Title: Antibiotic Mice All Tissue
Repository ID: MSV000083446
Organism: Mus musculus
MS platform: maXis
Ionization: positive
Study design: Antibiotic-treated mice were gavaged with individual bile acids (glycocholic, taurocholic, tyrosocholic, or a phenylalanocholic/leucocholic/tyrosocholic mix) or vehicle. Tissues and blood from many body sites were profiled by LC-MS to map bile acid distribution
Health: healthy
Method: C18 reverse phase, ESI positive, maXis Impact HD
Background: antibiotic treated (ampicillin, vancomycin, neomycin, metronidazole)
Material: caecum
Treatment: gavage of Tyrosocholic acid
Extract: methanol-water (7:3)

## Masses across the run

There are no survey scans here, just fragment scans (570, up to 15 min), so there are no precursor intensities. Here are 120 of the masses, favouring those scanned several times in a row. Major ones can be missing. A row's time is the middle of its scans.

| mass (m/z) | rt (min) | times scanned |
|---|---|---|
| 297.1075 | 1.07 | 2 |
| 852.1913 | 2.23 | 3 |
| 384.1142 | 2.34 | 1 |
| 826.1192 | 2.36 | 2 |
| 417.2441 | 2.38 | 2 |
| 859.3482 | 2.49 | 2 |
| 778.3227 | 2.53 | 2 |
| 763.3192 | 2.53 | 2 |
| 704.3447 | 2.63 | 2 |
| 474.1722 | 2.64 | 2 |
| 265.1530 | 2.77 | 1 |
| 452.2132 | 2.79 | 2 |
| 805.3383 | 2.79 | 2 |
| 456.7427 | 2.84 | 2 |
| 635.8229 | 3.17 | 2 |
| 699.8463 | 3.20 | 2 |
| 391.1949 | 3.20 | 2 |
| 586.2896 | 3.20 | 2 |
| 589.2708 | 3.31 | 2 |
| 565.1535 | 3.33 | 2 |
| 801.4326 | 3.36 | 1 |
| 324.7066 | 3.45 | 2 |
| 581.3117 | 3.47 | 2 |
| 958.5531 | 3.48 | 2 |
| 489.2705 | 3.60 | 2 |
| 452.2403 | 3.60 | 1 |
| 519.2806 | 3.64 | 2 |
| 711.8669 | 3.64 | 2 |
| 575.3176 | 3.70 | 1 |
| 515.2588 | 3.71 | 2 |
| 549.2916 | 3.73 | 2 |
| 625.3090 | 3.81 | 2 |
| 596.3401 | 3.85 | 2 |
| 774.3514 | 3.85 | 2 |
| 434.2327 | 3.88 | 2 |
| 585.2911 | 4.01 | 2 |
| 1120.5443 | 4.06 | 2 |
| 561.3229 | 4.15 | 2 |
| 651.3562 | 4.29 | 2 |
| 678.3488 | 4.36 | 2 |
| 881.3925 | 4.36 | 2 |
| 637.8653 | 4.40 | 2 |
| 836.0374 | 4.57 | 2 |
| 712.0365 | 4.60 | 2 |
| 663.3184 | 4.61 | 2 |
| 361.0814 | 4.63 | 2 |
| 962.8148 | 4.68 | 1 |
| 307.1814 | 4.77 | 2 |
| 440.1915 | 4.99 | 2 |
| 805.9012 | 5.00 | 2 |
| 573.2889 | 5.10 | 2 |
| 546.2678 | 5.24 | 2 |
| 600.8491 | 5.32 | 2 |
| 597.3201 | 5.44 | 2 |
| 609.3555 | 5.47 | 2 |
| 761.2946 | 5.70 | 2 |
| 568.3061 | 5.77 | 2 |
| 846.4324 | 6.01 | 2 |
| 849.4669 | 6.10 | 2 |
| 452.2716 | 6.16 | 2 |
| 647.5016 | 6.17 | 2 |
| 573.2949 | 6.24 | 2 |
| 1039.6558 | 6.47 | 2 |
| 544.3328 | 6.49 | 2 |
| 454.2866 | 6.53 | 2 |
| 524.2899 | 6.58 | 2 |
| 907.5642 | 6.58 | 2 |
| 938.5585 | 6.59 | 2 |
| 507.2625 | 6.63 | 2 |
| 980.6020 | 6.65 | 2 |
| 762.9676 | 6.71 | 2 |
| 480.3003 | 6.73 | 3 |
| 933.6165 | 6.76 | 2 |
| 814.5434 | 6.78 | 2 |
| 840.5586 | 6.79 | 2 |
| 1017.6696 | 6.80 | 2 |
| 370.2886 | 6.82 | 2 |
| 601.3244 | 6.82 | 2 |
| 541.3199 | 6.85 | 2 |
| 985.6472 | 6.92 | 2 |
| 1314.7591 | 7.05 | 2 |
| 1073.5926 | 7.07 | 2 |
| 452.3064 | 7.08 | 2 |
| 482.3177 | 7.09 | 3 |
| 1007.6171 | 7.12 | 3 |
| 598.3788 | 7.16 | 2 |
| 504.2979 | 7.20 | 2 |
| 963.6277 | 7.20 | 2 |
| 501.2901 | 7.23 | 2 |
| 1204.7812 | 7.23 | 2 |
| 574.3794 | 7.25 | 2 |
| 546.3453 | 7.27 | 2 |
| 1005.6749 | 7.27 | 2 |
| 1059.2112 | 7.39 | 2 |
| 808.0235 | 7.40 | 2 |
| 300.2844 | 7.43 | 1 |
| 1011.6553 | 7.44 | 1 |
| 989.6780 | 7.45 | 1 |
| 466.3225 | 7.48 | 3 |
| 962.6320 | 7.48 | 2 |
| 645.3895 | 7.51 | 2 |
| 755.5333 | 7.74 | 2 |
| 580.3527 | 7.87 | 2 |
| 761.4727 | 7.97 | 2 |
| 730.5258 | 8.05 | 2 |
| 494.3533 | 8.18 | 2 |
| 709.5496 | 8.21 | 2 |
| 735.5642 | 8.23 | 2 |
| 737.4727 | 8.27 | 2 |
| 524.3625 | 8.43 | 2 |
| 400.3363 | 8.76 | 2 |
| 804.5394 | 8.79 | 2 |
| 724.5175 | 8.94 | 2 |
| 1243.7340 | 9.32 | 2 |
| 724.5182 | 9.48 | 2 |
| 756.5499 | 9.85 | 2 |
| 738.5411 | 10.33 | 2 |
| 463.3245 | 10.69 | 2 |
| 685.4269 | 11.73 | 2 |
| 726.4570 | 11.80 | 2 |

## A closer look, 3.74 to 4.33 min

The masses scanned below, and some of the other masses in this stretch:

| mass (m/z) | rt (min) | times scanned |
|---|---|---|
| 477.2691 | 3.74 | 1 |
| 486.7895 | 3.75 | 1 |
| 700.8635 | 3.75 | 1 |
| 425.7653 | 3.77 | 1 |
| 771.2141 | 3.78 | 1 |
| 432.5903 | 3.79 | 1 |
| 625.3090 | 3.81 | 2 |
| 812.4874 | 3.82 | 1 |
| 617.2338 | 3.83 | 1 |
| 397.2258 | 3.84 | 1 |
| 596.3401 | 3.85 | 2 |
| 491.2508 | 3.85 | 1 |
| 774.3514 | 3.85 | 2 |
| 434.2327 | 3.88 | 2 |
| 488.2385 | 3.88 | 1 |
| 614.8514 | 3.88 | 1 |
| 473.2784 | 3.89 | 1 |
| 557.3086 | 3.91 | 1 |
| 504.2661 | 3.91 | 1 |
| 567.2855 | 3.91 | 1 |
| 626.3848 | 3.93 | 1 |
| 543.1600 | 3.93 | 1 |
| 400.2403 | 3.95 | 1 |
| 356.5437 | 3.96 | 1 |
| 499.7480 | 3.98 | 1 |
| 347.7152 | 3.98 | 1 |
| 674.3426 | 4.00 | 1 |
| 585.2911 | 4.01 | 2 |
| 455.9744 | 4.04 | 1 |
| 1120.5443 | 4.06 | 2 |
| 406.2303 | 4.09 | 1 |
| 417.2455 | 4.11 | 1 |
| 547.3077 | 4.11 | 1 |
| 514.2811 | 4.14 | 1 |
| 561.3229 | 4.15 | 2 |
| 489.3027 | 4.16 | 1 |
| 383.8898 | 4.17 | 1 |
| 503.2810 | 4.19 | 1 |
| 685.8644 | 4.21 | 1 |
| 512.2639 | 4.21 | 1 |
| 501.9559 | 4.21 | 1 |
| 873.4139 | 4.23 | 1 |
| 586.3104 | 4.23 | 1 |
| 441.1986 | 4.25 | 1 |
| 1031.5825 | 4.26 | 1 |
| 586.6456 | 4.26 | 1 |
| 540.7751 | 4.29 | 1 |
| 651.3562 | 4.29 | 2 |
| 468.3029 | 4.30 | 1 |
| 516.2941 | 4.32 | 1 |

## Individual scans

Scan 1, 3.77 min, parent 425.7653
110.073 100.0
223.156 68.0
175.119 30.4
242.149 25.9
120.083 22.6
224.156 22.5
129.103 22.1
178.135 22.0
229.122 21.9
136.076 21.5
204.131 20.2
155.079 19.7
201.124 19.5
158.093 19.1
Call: Fragments with one fitting formula: 136.076 C8H10NO+, 129.103 C6H13N2O+. Possible markers: 136.076 (tyrosine immonium). No formula scored well. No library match.

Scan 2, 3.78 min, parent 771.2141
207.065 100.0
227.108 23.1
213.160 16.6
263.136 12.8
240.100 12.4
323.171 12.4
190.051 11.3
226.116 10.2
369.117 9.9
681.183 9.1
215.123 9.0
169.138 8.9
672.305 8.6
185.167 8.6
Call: Ion formula probably C37H39O18+. A better scan would help confirm this. (p = 0.74).
Peak assignments:
- 681.183 C34H33O15+ loss of C3H6O3
- 369.117 C17H21O9+
- 323.171 C14H27O8+
- 240.100 C12H16O5+•
- 227.108 C15H15O2+
- 207.065 C11H11O4+

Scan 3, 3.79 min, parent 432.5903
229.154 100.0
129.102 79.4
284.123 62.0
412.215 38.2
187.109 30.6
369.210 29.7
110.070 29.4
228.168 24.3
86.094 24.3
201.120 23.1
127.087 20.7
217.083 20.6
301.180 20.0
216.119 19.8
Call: Fragments with one fitting formula: 127.087 C6H11N2O+. No formula scored well. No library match.

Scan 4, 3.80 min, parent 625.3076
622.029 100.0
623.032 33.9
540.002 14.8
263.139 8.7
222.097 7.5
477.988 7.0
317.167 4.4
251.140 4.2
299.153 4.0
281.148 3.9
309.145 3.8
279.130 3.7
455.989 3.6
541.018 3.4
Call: Likely formula C29H44N4O11 ([M+H]+, ion C29H45N4O11+). Much of the strong signal is not assigned to this ion.

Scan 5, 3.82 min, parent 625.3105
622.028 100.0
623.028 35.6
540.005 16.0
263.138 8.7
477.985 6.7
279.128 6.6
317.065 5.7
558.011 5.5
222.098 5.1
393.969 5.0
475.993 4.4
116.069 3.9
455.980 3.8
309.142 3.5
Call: Likely formula C29H44N4O11 ([M+H]+, ion C29H45N4O11+). Much of the strong signal is not assigned to this ion.

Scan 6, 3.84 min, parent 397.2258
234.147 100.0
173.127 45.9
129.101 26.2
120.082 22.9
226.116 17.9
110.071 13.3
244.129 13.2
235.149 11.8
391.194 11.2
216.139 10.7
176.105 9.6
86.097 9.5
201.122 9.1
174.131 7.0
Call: Fragments with one fitting formula: 120.082 C8H10N+, 86.097 C5H12N+. Possible markers: 120.082 (phenylalanine immonium). No formula scored well. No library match.

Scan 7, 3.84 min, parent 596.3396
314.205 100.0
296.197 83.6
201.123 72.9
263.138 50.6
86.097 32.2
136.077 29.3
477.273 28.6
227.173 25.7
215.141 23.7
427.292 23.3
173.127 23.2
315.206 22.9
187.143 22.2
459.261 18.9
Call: Fragments with one fitting formula: 136.077 C8H10NO+, 86.097 C5H12N+. Possible markers: 136.077 (tyrosine immonium), 86.097 (leucine or isoleucine immonium). No formula scored well. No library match.

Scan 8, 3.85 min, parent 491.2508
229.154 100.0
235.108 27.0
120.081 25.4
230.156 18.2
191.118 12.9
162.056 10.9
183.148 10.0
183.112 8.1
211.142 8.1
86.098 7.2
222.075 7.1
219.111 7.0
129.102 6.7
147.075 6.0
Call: Fragments with one fitting formula: 147.075 C5H11N2O3+, 120.081 C8H10N+. Possible markers: 120.081 (phenylalanine immonium). No formula scored well. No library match.

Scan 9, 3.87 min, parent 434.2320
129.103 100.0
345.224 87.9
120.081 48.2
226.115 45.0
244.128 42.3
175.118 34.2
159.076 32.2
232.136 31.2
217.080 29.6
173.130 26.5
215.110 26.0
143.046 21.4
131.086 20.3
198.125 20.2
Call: Fragments with one fitting formula: 131.086 C10H11+, 120.081 C8H10N+. Possible markers: 120.081 (phenylalanine immonium). No formula scored well. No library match.

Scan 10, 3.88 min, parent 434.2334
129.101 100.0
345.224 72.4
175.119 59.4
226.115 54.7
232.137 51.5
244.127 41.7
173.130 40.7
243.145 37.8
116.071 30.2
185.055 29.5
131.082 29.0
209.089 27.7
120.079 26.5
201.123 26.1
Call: Fragments with one fitting formula: 116.071 C5H10NO2+. No formula scored well. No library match.

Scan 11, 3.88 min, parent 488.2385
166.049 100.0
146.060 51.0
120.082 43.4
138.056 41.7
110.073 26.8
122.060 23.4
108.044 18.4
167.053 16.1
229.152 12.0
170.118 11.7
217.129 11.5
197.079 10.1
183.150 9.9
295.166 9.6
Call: Fragments with one fitting formula: 170.118 C9H16NO2+, 138.056 C7H8NO2+. No formula scored well. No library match.

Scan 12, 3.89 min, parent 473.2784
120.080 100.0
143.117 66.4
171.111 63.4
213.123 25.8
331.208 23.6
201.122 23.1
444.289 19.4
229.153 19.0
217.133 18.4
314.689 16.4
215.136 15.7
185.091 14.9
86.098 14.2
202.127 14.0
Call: Ion formula probably C22H41N4O5S+. The call may need more than this one scan. (p = 0.53).
Peak assignments:
- 229.153 C11H21N2O3+
- 217.133 C13H17N2O+
- 213.123 C10H17N2O3+
- 202.127 C10H20NOS+
- 201.122 C9H17N2O3+
- 185.091 C8H13N2O3+
- 143.117 C7H15N2O+
- 120.080 C8H10N+

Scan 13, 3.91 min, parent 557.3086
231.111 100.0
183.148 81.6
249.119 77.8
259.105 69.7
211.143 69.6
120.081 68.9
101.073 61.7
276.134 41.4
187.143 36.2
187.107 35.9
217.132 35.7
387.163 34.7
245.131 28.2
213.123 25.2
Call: Fragments with one fitting formula: 120.081 C8H10N+. Possible markers: 120.081 (phenylalanine immonium). No formula scored well. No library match.

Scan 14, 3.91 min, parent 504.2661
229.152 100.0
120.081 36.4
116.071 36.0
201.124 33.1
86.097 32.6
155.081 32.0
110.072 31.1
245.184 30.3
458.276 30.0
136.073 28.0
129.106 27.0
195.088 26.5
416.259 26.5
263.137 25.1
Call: Fragments with one fitting formula: 120.081 C8H10N+, 116.071 C5H10NO2+, 86.097 C5H12N+. Possible markers: 120.081 (phenylalanine immonium), 86.097 (leucine or isoleucine immonium). No formula scored well. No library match.

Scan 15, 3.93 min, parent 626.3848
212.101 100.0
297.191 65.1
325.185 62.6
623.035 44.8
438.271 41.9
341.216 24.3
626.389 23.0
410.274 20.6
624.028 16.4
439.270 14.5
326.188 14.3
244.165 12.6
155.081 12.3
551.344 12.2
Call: [M+H]+ of C29H51N7O8; a weak lead is CCC(C)C(NC(=O)CNC(=O)C(CC(C)C)NC(=O)C1CCCN1)C(=O)NC(C(=O)NCC(=O)NCC(=O)O)C(C)CC or something close to it. (p = 0.51). Likely class: Polypeptides.
Peak assignments:
- 626.389 precursor
- 551.344 C28H47N4O7+ loss of CH5N3O
- 439.270 C24H39O7+ loss of C5H13N7O
- 244.165 C11H22N3O3+
- 155.081 C7H11N2O2+

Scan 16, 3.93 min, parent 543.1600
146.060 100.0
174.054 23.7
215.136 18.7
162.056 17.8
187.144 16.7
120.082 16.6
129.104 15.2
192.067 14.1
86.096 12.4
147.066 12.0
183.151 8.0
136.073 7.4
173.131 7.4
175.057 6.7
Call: Fragments with one fitting formula: 86.096 C5H12N+. No formula scored well. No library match.

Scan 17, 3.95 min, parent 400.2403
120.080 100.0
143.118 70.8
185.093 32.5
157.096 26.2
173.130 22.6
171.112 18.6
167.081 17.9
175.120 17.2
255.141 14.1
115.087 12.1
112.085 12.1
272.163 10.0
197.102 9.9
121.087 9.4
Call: Fragments with one fitting formula: 120.080 C8H10N+, 115.087 C5H11N2O+. Possible markers: 120.080 (phenylalanine immonium). No formula scored well. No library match.

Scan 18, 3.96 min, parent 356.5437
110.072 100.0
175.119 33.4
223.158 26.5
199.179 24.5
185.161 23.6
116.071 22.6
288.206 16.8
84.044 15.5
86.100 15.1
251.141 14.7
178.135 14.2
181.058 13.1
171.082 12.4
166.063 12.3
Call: Fragments with one fitting formula: 116.071 C5H10NO2+, 84.044 C4H6NO+. Possible markers: 84.044 (glutamate or glutamine fragment). No formula scored well. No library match.

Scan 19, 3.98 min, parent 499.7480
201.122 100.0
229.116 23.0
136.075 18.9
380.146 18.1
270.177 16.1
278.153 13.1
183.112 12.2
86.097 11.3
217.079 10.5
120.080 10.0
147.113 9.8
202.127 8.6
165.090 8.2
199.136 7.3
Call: Fragments with one fitting formula: 120.080 C8H10N+, 86.097 C5H12N+. No formula scored well. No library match.

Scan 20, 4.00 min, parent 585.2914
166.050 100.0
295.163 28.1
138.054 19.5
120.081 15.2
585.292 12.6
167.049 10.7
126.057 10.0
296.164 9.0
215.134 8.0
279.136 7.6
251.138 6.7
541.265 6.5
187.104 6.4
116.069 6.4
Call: Fragments with one fitting formula: 120.081 C8H10N+, 116.069 C5H10NO2+. Possible markers: 120.081 (phenylalanine immonium). No formula scored well. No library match.

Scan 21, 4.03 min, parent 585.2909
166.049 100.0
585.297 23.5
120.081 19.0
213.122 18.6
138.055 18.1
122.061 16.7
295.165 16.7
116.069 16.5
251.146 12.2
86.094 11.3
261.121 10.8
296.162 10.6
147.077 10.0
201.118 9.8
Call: Ion formula probably C30H41N4O8+. This ion alone may not settle the call. (p = 0.52).
Peak assignments:
- 585.297 precursor
- 295.165 C15H23N2O4+
- 213.122 C10H17N2O3+
- 166.049 C8H8NO3+
- 147.077 C5H11N2O3+
- 138.055 C7H8NO2+
- 122.061 C7H8NO+
- 120.081 C8H10N+

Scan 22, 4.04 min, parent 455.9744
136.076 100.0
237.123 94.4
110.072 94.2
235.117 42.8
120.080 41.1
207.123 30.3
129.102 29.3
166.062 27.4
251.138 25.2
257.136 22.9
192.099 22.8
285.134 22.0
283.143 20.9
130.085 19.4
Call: Fragments with one fitting formula: 120.080 C8H10N+. Possible markers: 120.080 (phenylalanine immonium). No formula scored well. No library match.

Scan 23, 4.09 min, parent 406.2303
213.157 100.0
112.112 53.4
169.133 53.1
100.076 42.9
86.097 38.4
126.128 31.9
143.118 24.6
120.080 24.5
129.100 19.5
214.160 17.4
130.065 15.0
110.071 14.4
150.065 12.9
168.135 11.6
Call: Fragments with one fitting formula: 130.065 C9H8N+, 126.128 C8H16N+, 112.112 C7H14N+, 86.097 C5H12N+. Possible markers: 130.065 (indole methylene), 86.097 (leucine or isoleucine immonium). No formula scored well. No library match.

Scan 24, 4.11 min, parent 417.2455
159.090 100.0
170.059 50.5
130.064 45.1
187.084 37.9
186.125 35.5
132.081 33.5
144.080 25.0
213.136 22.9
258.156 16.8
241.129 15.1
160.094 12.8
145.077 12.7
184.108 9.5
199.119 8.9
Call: [M+H]+ of C22H32N4O4; a weak lead is CC(C)CC(NC(=O)C(NC(=O)C(N)Cc1c[nH]c2ccccc12)C(C)C)C(=O)O or something close to it. (p = 0.52).
Peak assignments:
- 241.129 C10H17N4O3+ loss of C12H16O
- 199.119 C8H15N4O2+
- 184.108 C8H14N3O2+
- 170.059 C11H8NO+
- 159.090 C10H11N2+
- 145.077 C9H9N2+
- 144.080 C10H10N+
- 132.081 C9H10N+
- 130.064 C9H8N+
Candidates for C22H32N4O4 [M+H]+, with the chance of each:
- 0.24 CC(C)CC(NC(=O)C(NC(=O)C(N)Cc1c[nH]c2ccccc12)C(C)C)C(=O)O
- 0.07 CCC(C)C(NC(=O)C(NC(=O)C(N)Cc1c[nH]c2ccccc12)C(C)C)C(=O)O
- 0.69 not listed

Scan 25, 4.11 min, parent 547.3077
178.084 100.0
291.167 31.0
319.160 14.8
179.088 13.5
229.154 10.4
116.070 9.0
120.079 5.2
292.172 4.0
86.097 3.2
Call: Likely formula C28H42N4O7 ([M+H]+, ion C28H43N4O7+). (p = 0.78).
Peak assignments:
- 319.160 C12H23N4O6+
- 291.167 C11H23N4O5+
- 229.154 C11H21N2O3+
- 116.070 C5H10NO2+

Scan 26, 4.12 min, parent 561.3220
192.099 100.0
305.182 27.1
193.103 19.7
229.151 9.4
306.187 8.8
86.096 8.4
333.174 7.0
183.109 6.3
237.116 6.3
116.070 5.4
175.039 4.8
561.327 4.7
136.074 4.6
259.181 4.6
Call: Fragments with one fitting formula: 116.070 C5H10NO2+, 86.096 C5H12N+. No formula scored well. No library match.

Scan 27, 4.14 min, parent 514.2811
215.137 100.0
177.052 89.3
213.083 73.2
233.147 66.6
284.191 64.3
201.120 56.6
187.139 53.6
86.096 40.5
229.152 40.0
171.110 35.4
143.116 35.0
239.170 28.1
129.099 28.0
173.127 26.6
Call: Ion formula probably C26H44NO7S+. A better scan would help confirm this.

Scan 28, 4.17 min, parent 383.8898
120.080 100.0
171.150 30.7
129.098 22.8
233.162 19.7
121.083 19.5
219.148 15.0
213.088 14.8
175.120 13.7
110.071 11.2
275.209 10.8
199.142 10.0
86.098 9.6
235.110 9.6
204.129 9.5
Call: Fragments with one fitting formula: 171.150 C9H19N2O+, 120.080 C8H10N+. Possible markers: 120.080 (phenylalanine immonium). No formula scored well. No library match.

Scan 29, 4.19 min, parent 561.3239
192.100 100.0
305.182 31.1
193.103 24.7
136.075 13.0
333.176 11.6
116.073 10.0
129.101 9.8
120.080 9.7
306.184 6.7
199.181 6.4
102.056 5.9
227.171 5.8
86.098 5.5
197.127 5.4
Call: Likely formula C29H44N4O7 ([M+H]+, ion C29H45N4O7+). A better scan would help confirm this. (p = 0.82).
Peak assignments:
- 333.176 C13H25N4O6+
- 305.182 C12H25N4O5+
- 199.181 C11H23N2O+
- 197.127 C10H17N2O2+
- 136.075 C8H10NO+
- 129.101 C6H13N2O+
- 120.080 C8H10N+
- 102.056 C4H8NO2+

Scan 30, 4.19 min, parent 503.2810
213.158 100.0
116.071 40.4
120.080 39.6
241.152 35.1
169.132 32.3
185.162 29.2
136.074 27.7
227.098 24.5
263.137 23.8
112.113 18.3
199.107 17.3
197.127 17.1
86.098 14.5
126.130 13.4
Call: Fragments with one fitting formula: 120.080 C8H10N+, 116.071 C5H10NO2+. Possible markers: 120.080 (phenylalanine immonium). No formula scored well. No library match.

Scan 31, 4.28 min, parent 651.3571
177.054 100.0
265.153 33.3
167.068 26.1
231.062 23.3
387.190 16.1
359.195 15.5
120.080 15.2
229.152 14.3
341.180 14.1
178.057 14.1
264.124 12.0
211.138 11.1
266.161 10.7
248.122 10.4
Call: Ion formula probably C32H51N4O10+. A better scan would help confirm this. (p = 0.74).
Peak assignments:
- 387.190 C21H27N2O5+
- 359.195 C20H27N2O4+
- 265.153 C14H21N2O3+
- 264.124 C14H18NO4+
- 248.122 C9H18N3O5+
- 231.062 C8H11N2O6+
- 211.138 C6H19N4O4+
- 177.054 C10H9O3+
- 167.068 C7H9N3O2+•
- 120.080 C8H10N+
Candidates for C32H50N4O10 [M+H]+, with the chance of each:
- 0.11 CC(C)CC(NC(=O)C(Cc1ccccc1)NCC(=O)C(O)C(O)C(O)CO)C(=O)NC(CC(C)C)C(=O)N1CCCC1C(=O)O (in silico)
- 0.89 not listed

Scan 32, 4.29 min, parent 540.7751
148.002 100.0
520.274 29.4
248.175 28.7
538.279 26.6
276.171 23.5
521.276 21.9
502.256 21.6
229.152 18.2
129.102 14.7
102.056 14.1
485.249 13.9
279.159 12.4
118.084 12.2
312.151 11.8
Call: Fragments with one fitting formula: 102.056 C4H8NO2+. No formula scored well. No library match.

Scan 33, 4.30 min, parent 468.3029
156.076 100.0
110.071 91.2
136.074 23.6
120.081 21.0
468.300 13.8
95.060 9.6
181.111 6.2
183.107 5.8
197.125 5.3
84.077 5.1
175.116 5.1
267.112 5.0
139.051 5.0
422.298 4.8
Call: Ion formula probably C24H42N3O6+. A better scan would help confirm this. (p = 0.73).
Peak assignments:
- 422.298 C23H40N3O4+ loss of CH2O2
- 156.076 C6H10N3O2+
- 120.081 C8H10N+
- 110.071 C5H8N3+
- 95.060 C5H7N2+

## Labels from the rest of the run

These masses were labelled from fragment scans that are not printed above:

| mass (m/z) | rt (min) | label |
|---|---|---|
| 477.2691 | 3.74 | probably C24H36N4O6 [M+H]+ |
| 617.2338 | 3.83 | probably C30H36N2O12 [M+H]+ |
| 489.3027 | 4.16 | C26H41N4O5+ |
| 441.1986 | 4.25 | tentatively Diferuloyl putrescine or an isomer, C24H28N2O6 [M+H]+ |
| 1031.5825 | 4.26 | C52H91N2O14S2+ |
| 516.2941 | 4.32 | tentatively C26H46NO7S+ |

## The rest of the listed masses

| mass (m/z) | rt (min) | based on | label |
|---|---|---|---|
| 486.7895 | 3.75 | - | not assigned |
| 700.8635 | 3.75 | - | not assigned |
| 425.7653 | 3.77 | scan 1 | not assigned |
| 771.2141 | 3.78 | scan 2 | tentatively C37H39O18+ |
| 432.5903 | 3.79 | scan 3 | not assigned |
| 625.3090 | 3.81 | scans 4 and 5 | probably C29H44N4O11 [M+H]+ (the spectrum may be mixed) |
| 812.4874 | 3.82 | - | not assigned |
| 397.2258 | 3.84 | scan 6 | not assigned |
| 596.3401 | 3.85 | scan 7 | not assigned |
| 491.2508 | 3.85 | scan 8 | not assigned |
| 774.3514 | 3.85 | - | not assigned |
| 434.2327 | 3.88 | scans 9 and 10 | not assigned |
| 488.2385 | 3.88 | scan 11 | not assigned |
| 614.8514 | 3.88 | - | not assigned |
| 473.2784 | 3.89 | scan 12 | tentatively C22H41N4O5S+ |
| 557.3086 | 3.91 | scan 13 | not assigned |
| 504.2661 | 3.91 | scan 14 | not assigned |
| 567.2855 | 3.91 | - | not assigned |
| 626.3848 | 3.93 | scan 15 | tentatively CCC(C)C(NC(=O)CNC(=O)C(CC(C)C)NC(=O)C1CCCN1)C(=O)NC(C(=O)NCC(=O)NCC(=O)O)C(C)CC or an isomer, C29H51N7O8 [M+H]+ |
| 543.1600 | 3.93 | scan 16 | not assigned |
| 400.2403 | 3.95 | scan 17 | not assigned |
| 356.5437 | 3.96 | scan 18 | not assigned |
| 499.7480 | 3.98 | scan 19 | not assigned |
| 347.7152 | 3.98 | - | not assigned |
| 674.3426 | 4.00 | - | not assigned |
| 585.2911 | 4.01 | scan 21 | tentatively C30H41N4O8+ |
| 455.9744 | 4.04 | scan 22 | not assigned |
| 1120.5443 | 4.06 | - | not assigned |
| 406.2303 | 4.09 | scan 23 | not assigned |
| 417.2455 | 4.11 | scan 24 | tentatively CC(C)CC(NC(=O)C(NC(=O)C(N)Cc1c[nH]c2ccccc12)C(C)C)C(=O)O or an isomer, C22H32N4O4 [M+H]+ |
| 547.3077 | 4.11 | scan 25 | probably C28H42N4O7 [M+H]+ |
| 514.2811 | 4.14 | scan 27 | tentatively C26H44NO7S+ |
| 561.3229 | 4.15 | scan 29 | probably C29H44N4O7 [M+H]+ |
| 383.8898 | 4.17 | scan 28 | not assigned |
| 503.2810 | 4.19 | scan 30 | not assigned |
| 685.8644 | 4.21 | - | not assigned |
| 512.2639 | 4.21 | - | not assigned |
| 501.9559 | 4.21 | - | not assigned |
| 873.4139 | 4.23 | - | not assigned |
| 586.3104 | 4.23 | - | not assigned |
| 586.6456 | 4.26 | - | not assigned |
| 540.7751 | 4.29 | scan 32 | not assigned |
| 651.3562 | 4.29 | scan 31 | tentatively C32H51N4O10+ |
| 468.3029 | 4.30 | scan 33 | tentatively C24H42N3O6+ |